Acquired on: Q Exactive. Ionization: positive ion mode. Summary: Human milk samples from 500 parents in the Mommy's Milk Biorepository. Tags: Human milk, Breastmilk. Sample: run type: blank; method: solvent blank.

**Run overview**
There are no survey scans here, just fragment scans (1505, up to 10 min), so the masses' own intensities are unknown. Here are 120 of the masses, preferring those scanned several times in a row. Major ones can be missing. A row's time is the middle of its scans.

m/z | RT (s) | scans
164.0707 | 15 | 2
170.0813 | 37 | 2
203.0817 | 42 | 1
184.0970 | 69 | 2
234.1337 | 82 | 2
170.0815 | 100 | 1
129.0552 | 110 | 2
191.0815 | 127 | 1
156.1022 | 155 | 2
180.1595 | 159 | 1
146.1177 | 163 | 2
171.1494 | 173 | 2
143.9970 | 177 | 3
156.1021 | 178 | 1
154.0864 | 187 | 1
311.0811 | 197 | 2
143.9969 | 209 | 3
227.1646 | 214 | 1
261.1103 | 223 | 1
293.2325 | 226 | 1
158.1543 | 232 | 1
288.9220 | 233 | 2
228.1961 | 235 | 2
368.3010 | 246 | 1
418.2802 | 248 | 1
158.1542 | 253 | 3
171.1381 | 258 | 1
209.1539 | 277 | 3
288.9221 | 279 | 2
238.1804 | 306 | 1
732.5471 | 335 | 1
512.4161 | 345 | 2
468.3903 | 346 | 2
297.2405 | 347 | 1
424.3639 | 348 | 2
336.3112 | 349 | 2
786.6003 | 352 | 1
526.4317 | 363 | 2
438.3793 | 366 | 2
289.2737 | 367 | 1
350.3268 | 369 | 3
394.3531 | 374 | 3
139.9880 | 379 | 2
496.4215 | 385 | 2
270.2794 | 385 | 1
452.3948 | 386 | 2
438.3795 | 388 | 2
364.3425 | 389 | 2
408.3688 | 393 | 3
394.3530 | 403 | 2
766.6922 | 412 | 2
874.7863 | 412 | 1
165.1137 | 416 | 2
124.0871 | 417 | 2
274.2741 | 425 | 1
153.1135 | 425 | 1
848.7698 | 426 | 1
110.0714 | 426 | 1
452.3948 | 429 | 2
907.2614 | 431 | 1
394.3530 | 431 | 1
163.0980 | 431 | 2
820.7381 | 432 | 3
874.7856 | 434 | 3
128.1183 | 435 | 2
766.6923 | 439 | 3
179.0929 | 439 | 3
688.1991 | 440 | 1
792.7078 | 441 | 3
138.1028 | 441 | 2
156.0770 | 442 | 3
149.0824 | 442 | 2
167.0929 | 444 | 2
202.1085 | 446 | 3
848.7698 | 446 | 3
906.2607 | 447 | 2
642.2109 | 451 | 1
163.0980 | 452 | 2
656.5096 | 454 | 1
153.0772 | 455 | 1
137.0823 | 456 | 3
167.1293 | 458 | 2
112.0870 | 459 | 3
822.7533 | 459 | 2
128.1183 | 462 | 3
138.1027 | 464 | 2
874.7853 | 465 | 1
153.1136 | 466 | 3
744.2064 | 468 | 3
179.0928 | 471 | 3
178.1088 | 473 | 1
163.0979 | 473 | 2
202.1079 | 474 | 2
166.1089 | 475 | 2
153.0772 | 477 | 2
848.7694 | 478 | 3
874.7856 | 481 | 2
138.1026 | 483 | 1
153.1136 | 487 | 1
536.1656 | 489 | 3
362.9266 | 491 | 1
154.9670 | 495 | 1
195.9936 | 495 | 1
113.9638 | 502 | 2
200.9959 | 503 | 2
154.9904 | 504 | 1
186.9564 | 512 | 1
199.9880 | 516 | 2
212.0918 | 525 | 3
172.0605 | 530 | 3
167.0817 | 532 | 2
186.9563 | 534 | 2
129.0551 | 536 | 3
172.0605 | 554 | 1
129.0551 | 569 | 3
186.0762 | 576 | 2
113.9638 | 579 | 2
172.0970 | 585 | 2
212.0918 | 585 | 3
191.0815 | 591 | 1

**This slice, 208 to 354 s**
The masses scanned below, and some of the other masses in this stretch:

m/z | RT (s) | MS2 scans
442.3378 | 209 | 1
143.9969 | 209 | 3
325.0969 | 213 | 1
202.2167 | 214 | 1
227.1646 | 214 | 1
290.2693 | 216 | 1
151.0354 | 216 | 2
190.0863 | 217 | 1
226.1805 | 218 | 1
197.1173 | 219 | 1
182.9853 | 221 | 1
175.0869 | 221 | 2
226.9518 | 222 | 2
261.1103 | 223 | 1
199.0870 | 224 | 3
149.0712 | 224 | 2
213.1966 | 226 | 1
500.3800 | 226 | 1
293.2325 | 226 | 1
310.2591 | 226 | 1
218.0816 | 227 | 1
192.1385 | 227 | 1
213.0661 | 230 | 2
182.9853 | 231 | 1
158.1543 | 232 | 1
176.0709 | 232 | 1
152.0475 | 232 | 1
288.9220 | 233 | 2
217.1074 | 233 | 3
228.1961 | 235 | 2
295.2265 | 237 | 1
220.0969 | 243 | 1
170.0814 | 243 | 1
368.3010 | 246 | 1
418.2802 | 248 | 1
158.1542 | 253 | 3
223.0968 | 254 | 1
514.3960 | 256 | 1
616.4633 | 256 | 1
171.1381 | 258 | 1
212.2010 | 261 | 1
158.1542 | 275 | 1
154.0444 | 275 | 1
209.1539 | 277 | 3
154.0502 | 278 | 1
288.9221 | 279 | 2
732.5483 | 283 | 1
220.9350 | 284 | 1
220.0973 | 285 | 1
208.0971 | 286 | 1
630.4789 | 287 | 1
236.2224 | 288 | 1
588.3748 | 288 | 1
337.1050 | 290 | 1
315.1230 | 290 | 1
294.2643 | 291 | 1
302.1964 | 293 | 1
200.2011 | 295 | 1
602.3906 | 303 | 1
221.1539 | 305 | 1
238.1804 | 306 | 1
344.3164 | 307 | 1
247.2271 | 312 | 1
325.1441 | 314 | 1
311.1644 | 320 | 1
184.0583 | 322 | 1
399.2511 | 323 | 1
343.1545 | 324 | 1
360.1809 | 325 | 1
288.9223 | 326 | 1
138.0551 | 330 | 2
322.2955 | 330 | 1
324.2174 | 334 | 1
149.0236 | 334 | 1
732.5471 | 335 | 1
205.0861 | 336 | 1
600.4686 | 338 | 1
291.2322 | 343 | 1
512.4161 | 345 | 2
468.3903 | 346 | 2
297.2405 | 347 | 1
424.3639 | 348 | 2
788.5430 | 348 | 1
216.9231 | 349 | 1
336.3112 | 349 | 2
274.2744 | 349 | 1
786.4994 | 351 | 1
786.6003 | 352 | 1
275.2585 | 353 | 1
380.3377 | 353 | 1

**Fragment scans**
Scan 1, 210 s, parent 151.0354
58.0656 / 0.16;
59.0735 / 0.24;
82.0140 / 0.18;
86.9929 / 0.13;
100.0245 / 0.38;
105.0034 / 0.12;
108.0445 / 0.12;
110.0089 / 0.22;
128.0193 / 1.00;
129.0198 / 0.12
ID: Reads as magnesium adduct ion (MgC5H7N2O2+). A better scan would help confirm this.

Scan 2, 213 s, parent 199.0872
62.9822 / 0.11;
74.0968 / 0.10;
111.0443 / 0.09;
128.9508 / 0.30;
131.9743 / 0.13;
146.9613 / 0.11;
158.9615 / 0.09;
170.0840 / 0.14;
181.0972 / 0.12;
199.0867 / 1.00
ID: Best ion formula, uncertain: C12H11N2O+. A better scan would help confirm this.

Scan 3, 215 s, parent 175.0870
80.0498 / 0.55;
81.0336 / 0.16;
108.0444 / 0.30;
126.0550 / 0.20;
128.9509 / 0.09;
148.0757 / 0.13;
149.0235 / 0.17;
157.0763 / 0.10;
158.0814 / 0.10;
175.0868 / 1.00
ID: Ion C10H11N2O+, likely [M+H]+ of C10H10N2O; structure open.
Peak assignments: 80.0498: C5H6N+ | 81.0336: C5H5O+ | 108.0444: C6H6NO+ | 148.0757: C9H10NO+ | 157.0763: C10H9N2+ | 175.0868: C10H11N2O+ precursor

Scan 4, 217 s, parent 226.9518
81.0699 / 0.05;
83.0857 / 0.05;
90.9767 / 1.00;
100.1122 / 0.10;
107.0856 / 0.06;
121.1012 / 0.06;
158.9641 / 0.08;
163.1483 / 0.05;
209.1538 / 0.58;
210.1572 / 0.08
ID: Likely salt cluster ion.

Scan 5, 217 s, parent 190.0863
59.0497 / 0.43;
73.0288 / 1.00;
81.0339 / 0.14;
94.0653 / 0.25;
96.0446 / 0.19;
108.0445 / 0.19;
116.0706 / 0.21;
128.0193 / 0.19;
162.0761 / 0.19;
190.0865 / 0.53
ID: Best ion formula, uncertain: C11H12NO2+.
Peak assignments: 59.0497: C3H7O+ | 73.0288: C3H5O2+ | 81.0339: C5H5O+ | 94.0653: C6H8N+ | 96.0446: C5H6NO+ | 108.0445: C6H6NO+ | 190.0865: C11H12NO2+ precursor

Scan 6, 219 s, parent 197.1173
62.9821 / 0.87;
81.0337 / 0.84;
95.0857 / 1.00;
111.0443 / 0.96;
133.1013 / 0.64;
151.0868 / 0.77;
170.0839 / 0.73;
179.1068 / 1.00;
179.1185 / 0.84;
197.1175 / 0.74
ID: The ion is C11H17O3+.
Peak assignments: 81.0337: C5H5O+ | 95.0857: C7H11+ | 111.0443: C6H7O2+ | 133.1013: C10H13+ | 179.1068: C11H15O2+ | 197.1175: C11H17O3+ precursor

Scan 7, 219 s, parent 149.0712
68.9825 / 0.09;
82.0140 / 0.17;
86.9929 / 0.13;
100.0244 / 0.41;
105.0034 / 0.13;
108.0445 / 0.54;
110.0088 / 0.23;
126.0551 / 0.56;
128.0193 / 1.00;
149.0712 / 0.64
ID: The ion is C8H9N2O+. A better scan would help confirm this. Some main peaks are unassigned, so the spectrum may be mixed.

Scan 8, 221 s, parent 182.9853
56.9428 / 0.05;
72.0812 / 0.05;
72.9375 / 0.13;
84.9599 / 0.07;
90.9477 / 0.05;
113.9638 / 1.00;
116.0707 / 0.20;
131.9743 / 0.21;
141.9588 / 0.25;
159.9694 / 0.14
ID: Likely inorganic or metal-containing ion.

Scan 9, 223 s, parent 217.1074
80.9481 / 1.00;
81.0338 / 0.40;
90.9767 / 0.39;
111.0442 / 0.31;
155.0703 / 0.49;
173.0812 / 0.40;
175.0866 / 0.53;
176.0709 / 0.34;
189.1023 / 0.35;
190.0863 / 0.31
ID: Best ion formula, uncertain: C10H17O5+. The call may need more than this one scan. Some main peaks are unassigned, so the spectrum may be mixed.

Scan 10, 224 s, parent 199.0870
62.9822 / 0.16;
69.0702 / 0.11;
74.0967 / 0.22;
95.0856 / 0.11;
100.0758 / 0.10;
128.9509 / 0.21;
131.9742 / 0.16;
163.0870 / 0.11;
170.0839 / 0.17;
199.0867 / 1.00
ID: Best ion formula, uncertain: C12H11N2O+.

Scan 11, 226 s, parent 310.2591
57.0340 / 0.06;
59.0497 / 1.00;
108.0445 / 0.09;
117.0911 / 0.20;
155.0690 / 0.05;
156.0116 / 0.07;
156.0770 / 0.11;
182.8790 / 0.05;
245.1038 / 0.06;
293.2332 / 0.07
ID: Ion C15H36NO5+, likely [M+NH4]+ of C15H32O5; structure open. Likely class: Organooxygen compounds.
Peak assignments: 57.0340: C3H5O+ | 59.0497: C3H7O+ | 117.0911: C6H13O2+ | 293.2332: C15H33O5+
Structure candidates for C15H32O5 [M+NH4]+, most likely first: CC(O)COC(C)COC(C)COC(C)COC(C)C: 0.26 | 2-[2-[2-(2-propoxypropoxy)propoxy]propoxy]propan-1-ol, CCCOC(C)COC(C)COC(C)COC(C)CO (in silico): 0.08 | CCCOCC(C)OCC(C)OCC(C)OCC(C)O: 0.07 | CC(C)OC(C)COC(C)COC(C)COC(C)CO: 0.05 | none of these: 0.54

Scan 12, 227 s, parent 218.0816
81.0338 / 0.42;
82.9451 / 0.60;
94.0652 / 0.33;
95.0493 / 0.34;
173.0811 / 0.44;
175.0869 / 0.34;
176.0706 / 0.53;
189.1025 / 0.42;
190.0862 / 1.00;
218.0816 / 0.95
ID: Best ion formula, uncertain: C12H12NO3+.
Peak assignments: 81.0338: C5H5O+ | 94.0652: C6H8N+ | 95.0493: C6H7O+ | 176.0706: C10H10NO2+ | 190.0862: C11H12NO2+ | 218.0816: C12H12NO3+ precursor

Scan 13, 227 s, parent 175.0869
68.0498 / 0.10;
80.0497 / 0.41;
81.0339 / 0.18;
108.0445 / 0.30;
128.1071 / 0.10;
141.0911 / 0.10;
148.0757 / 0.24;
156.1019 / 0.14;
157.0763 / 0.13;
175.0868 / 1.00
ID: Ion C10H11N2O+, likely [M+H]+ of C10H10N2O; structure open.
Peak assignments: 68.0498: C4H6N+ | 80.0497: C5H6N+ | 81.0339: C5H5O+ | 108.0445: C6H6NO+ | 148.0757: C9H10NO+ | 157.0763: C10H9N2+ | 175.0868: C10H11N2O+ precursor

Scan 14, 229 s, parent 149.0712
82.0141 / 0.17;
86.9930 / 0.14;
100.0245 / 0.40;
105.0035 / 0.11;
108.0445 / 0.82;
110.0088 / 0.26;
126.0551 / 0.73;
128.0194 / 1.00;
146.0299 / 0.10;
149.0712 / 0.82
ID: The ion is C8H9N2O+. A better scan would help confirm this. Some main peaks are unassigned, so the spectrum may be mixed.

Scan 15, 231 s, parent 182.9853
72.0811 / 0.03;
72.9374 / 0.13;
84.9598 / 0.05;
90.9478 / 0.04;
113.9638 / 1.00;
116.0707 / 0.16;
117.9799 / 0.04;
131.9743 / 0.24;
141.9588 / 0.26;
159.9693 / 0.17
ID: Likely inorganic or metal-containing ion.

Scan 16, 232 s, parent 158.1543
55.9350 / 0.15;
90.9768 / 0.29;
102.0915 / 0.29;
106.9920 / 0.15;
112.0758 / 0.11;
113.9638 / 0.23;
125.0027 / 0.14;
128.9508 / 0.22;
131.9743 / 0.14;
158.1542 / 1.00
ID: The ion is C9H20NO+. A better scan would help confirm this.

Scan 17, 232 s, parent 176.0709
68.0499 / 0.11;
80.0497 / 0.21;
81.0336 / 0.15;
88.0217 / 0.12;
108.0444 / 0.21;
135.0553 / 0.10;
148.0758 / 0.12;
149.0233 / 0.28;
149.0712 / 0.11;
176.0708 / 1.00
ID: Ion C10H10NO2+, likely [M+H]+ of C10H9NO2; structure open.

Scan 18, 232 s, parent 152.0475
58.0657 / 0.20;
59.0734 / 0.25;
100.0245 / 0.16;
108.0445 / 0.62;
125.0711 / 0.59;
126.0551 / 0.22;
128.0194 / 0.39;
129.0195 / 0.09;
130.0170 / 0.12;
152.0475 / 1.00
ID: Best ion formula, uncertain: C6H11KNO+. This ion alone may not settle the call. Some main peaks are unassigned, so the spectrum may be mixed.

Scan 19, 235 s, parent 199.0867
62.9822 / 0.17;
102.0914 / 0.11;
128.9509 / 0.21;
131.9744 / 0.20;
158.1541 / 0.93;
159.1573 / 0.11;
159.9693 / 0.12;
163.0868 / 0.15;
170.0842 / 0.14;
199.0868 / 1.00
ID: Best ion formula, uncertain: C12H11N2O+. This ion alone may not settle the call. Some main peaks are unassigned, so the spectrum may be mixed.

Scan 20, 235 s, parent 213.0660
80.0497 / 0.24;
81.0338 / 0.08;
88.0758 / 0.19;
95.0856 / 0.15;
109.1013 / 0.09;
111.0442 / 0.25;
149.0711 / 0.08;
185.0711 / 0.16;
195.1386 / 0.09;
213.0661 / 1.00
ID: Ion C12H9N2O2+, likely [M+H]+ of C12H8N2O2; structure open.

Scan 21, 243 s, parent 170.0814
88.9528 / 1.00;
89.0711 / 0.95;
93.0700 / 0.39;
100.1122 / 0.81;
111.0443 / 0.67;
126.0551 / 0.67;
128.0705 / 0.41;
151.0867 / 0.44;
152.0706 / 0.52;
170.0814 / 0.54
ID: Ion C8H12NO3+, likely [M+H]+ of C8H11NO3; structure open.
Peak assignments: 93.0700: C7H9+ | 111.0443: C6H7O2+ | 126.0551: C6H8NO2+ | 128.0705: C6H10NO2+ | 152.0706: C8H10NO2+ | 170.0814: C8H12NO3+ precursor

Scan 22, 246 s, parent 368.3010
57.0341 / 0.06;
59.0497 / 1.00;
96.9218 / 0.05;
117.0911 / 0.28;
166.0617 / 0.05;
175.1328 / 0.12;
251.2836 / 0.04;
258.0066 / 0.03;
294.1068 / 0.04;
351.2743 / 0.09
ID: Ion C18H42NO6+, likely [M+NH4]+ of C18H38O6; structure open. Likely class: Organooxygen compounds.
Peak assignments: 57.0341: C3H5O+ | 59.0497: C3H7O+ | 117.0911: C6H13O2+ | 175.1328: C9H19O3+ | 351.2743: C18H39O6+
Structure candidates for C18H38O6 [M+NH4]+, most likely first: CCCOC(C)COC(C)COC(C)COC(C)COC(C)CO: 0.18 | CC(O)COC(C)COC(C)COC(C)COC(C)COC(C)C (in silico): 0.13 | CCCOCC(C)OCC(C)OCC(C)OCC(C)OCC(C)O: 0.08 | CC(C)OC(C)COC(C)COC(C)COC(C)COC(C)CO: 0.03 | none of these: 0.58

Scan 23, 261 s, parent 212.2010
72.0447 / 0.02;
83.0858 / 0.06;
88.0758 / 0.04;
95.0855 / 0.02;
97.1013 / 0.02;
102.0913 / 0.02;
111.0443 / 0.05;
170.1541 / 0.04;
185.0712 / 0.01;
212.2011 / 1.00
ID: [M+H]+ of C13H25NO: N-Ethyl-4-menthane-3-carboxamide, CCNC(=O)C1CC(C)CCC1C(C)C, or an isomer much like it. Likely class: Prenol lipids.
Peak assignments: 72.0447: C3H6NO+ | 83.0858: C6H11+ | 88.0758: C4H10NO+ | 95.0855: C7H11+ | 97.1013: C7H13+ | 102.0913: C5H12NO+ | 170.1541: C10H20NO+ | 212.2011: C13H26NO+ precursor
Structure candidates for C13H25NO [M+H]+, most likely first: N-Ethyl-4-menthane-3-carboxamide, CCNC(=O)C1CC(C)CCC1C(C)C: 0.44 | none of these: 0.56

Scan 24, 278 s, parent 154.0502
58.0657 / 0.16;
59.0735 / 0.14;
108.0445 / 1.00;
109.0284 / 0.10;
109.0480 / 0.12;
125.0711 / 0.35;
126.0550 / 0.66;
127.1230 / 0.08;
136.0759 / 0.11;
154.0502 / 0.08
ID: Mass differences fit CO to 126.0550, CH2O2 to 108.0445. Small ions: 126.0550 C6H8NO2+, 109.0284 C6H5O2+, 108.0445 C6H6NO+.

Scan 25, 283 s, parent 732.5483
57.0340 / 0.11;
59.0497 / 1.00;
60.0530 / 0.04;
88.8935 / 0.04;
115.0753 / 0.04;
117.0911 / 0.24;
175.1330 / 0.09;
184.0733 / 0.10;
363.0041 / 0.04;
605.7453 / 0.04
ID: C36H74O13, seen as [M+NH4]+; assigned to PPG (12), CC(O)COC(C)COC(C)COC(C)COC(C)COC(C)COC(C)COC(C)COC(C)COC(C)COC(C)COC(C)CO.
Peak assignments: 57.0340: C3H5O+ | 59.0497: C3H7O+ | 115.0753: C6H11O2+ | 117.0911: C6H13O2+ | 175.1330: C9H19O3+
Structure candidates for C36H74O13 [M+NH4]+, most likely first: PPG (12), CC(O)COC(C)COC(C)COC(C)COC(C)COC(C)COC(C)COC(C)COC(C)COC(C)COC(C)COC(C)CO: 0.92 | none of these: 0.08

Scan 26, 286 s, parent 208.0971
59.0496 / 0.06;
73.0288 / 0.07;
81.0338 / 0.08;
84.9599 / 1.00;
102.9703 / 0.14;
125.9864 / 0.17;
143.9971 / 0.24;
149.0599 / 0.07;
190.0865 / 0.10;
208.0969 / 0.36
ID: Best ion formula, uncertain: C11H14NO3+. May be an in-source fragment. Some main peaks are unassigned, so the spectrum may be mixed.

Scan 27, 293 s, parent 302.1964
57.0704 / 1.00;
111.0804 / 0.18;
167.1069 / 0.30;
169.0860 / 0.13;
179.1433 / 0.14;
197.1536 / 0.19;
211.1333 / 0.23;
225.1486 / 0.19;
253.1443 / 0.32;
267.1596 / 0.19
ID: Ion C15H28NO5+, likely [M+NH4]+ of C15H24O5; structure open.
Peak assignments: 57.0704: C4H9+ | 111.0804: C7H11O+ | 167.1069: C10H15O2+ | 169.0860: C9H13O3+ | 179.1433: C12H19O+ | 197.1536: C12H21O2+ | 211.1333: C12H19O3+ | 225.1486: C13H21O3+ | 253.1443: C14H21O4+ | 267.1596: C15H23O4+

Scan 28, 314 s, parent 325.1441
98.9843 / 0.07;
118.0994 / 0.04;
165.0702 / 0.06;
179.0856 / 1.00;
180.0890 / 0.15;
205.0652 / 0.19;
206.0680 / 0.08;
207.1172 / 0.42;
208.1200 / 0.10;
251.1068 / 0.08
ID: Ion C20H21O4+, likely [M+H]+ of C20H20O4; structure open.
Peak assignments: 165.0702: C13H9+ | 179.0856: C14H11+ | 205.0652: C15H9O+ | 207.1172: C16H15+ | 251.1068: C17H15O2+

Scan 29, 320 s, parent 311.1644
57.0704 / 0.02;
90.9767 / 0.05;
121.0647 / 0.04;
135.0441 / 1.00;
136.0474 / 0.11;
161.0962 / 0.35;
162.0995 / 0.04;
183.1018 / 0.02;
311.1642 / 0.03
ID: The ion is C20H23O3+.
Peak assignments: 135.0441: C8H7O2+ | 161.0962: C11H13O+ | 311.1642: C20H23O3+ precursor

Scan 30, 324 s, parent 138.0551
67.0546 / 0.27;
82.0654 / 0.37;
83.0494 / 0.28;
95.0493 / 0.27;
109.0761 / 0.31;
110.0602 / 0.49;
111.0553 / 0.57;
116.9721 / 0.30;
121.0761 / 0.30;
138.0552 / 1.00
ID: The ion is C7H8NO2+.

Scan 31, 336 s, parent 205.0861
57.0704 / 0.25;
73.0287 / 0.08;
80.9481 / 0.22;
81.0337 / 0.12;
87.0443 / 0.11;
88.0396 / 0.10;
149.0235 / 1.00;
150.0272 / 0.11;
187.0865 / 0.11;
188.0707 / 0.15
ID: The ion is C12H13O3+.
Peak assignments: 57.0704: C4H9+ | 73.0287: C3H5O2+ | 81.0337: C5H5O+ | 87.0443: C4H7O2+ | 149.0235: C8H5O3+

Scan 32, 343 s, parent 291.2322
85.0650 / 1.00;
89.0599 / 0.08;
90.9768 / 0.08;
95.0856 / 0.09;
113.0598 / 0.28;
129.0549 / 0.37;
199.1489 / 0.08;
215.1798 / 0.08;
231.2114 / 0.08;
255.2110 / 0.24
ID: Ion C19H31O2+, likely [M+H]+ of C19H30O2; structure open.
Peak assignments: 85.0650: C5H9O+ | 95.0856: C7H11+ | 113.0598: C6H9O2+ | 215.1798: C16H23+ | 231.2114: C17H27+ | 255.2110: C19H27+
Structure candidates for C19H30O2 [M+H]+, most likely first: androst-5-en-3beta,17beta-diol, CC12CCC(O)CC1=CCC1C2CCC2(C)C(O)CCC12: 0.25 | Cetadiol, CC12CCC3C(CC=C4CC(O)CCC43C)C1CC(O)C2: 0.12 | CC12CC(=O)CC1CCC1C2CCC2(C)C1CCC2(C)O: 0.07 | none of these: 0.56

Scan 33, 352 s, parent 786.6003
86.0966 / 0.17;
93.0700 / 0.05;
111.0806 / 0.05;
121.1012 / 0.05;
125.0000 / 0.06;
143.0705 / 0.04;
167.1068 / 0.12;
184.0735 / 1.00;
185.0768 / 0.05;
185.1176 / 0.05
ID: Lipid: PC 36:2 (C44H84NO8P, [M+H]+).
Peak assignments: 86.0966: C5H12N+ | 93.0700: C7H9+ | 111.0806: C7H11O+ | 121.1012: C9H13+ | 125.0000: C2H6O4P+ | 143.0705: C7H11O3+ | 167.1068: C10H15O2+ | 184.0735: C5H15NO4P+ | 185.1176: C10H17O3+

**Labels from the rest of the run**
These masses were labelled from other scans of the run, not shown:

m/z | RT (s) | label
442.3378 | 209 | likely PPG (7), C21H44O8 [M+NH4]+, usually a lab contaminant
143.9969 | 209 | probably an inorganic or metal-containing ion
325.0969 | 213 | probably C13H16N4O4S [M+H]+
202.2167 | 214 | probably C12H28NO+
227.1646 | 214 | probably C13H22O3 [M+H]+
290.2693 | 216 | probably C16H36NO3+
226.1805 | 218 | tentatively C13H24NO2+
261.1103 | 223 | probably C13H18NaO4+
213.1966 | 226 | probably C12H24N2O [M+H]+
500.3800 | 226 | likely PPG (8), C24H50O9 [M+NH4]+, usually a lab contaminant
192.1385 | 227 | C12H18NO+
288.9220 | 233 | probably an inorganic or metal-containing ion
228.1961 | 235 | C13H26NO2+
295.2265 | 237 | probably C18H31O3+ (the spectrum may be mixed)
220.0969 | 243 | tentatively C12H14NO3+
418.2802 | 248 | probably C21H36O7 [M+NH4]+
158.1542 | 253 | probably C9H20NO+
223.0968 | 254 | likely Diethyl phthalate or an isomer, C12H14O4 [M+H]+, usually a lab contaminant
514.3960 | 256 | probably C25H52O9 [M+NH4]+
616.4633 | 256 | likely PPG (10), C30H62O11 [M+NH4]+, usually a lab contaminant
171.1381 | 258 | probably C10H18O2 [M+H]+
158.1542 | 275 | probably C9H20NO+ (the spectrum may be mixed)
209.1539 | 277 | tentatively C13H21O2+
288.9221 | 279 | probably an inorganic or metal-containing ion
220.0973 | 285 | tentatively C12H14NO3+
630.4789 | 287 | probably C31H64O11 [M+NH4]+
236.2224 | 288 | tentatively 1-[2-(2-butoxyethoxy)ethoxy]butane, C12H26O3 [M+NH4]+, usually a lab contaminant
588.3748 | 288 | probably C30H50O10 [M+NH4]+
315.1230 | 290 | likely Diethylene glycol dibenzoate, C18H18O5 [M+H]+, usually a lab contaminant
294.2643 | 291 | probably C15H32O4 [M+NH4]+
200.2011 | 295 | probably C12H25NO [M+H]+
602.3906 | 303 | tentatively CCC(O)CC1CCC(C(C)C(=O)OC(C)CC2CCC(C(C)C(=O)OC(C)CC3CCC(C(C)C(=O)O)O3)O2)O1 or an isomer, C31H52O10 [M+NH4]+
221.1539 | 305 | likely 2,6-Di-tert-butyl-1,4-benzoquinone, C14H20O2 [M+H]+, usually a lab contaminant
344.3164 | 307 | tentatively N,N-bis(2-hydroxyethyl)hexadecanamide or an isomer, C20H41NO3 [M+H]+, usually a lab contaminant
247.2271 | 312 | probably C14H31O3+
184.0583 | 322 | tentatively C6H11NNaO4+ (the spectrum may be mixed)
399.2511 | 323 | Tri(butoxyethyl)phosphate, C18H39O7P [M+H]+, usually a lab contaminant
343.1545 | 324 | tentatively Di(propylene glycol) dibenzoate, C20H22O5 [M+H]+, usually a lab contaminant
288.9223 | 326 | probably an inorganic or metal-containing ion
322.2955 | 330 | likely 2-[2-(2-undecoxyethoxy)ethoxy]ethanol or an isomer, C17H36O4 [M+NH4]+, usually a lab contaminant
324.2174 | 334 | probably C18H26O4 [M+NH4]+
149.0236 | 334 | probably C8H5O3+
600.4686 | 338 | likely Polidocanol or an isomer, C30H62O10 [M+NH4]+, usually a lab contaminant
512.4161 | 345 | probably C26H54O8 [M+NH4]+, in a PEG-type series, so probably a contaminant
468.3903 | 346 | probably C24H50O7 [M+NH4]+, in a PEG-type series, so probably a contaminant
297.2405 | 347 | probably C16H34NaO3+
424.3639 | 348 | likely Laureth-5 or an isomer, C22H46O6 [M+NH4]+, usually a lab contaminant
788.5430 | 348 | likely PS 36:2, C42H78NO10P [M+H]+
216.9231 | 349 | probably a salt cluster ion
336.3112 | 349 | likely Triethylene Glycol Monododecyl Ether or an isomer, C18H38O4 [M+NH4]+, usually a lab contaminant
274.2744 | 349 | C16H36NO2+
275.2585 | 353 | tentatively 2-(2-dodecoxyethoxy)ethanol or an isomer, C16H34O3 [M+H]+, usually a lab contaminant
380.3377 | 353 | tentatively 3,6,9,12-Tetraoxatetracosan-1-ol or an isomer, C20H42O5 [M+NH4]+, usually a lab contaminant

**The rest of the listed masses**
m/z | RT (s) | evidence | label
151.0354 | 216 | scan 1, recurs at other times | probably a magnesium adduct ion (perhaps background, or a peak's tail)
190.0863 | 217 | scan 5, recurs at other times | tentatively C11H12NO2+ (perhaps background, or a peak's tail)
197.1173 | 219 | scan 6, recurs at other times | C11H17O3+ (perhaps background, or a peak's tail)
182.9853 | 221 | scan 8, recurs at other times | probably an inorganic or metal-containing ion (perhaps background, or a peak's tail)
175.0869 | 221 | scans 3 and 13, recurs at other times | probably C10H10N2O [M+H]+ (perhaps background, or a peak's tail)
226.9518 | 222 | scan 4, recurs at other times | probably a salt cluster ion (perhaps background, or a peak's tail)
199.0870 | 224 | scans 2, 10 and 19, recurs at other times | tentatively C12H11N2O+ (perhaps background, or a peak's tail)
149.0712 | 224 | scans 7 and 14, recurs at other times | probably C8H9N2O+ (the spectrum may be mixed) (perhaps background, or a peak's tail)
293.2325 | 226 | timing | probably [M+H]+ of the molecule that gives 310.2591 (C15H32O5)
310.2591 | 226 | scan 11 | probably C15H32O5 [M+NH4]+
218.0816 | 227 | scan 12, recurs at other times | tentatively C12H12NO3+ (perhaps background, or a peak's tail)
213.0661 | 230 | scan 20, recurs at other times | probably C12H8N2O2 [M+H]+ (perhaps background, or a peak's tail)
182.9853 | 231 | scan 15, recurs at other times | probably an inorganic or metal-containing ion (perhaps background, or a peak's tail)
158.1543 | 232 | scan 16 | probably C9H20NO+
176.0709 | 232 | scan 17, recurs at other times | probably C10H9NO2 [M+H]+ (perhaps background, or a peak's tail)
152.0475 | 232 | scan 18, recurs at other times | tentatively C6H11KNO+ (the spectrum may be mixed) (perhaps background, or a peak's tail)
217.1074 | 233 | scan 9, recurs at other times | tentatively C10H17O5+ (the spectrum may be mixed) (perhaps background, or a peak's tail)
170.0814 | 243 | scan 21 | probably C8H11NO3 [M+H]+
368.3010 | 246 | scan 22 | probably C18H38O6 [M+NH4]+
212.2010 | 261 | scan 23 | N-Ethyl-4-menthane-3-carboxamide or an isomer, C13H25NO [M+H]+
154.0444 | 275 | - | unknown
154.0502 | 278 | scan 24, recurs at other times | unknown (perhaps background, or a peak's tail)
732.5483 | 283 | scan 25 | PPG (12), C36H74O13 [M+NH4]+, usually a lab contaminant
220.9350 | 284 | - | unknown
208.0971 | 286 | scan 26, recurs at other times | tentatively C11H14NO3+ (the spectrum may be mixed) (perhaps background, or a peak's tail)
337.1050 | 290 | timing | probably [M+Na]+ of the molecule that gives 315.1230 (likely Diethylene glycol dibenzoate), usually a lab contaminant
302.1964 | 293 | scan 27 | probably C15H24O5 [M+NH4]+
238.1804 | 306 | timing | probably [M+NH4]+ of the molecule that gives 221.1539 (likely 2,6-Di-tert-butyl-1,4-benzoquinone), usually a lab contaminant
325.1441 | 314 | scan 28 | probably C20H20O4 [M+H]+
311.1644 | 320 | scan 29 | C20H23O3+
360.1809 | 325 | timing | probably [M+NH4]+ of the molecule that gives 343.1545 (tentatively Di(propylene glycol) dibenzoate), usually a lab contaminant
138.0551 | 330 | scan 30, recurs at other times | probably C7H8NO2+ (perhaps background, or a peak's tail)
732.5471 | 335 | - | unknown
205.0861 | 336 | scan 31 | C12H13O3+
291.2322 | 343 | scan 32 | probably C19H30O2 [M+H]+
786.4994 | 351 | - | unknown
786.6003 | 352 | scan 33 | PC 36:2, C44H84NO8P [M+H]+

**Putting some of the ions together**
- At 226 s, 2 masses probably come from one molecule, C15H32O5: 310.2591 [M+NH4]+ and 293.2325 [M+H]+.
- At 290 s, 2 masses probably come from one molecule, likely Diethylene glycol dibenzoate (C18H18O5), usually a lab contaminant: 315.1230 [M+H]+ and 337.1050 [M+Na]+.
- At 305 s, 2 masses probably come from one molecule, likely 2,6-Di-tert-butyl-1,4-benzoquinone (C14H20O2), usually a lab contaminant: 221.1539 [M+H]+ and 238.1804 [M+NH4]+.
- At 324 s, 2 masses probably come from one molecule, tentatively Di(propylene glycol) dibenzoate (C20H22O5), usually a lab contaminant: 343.1545 [M+H]+ and 360.1809 [M+NH4]+.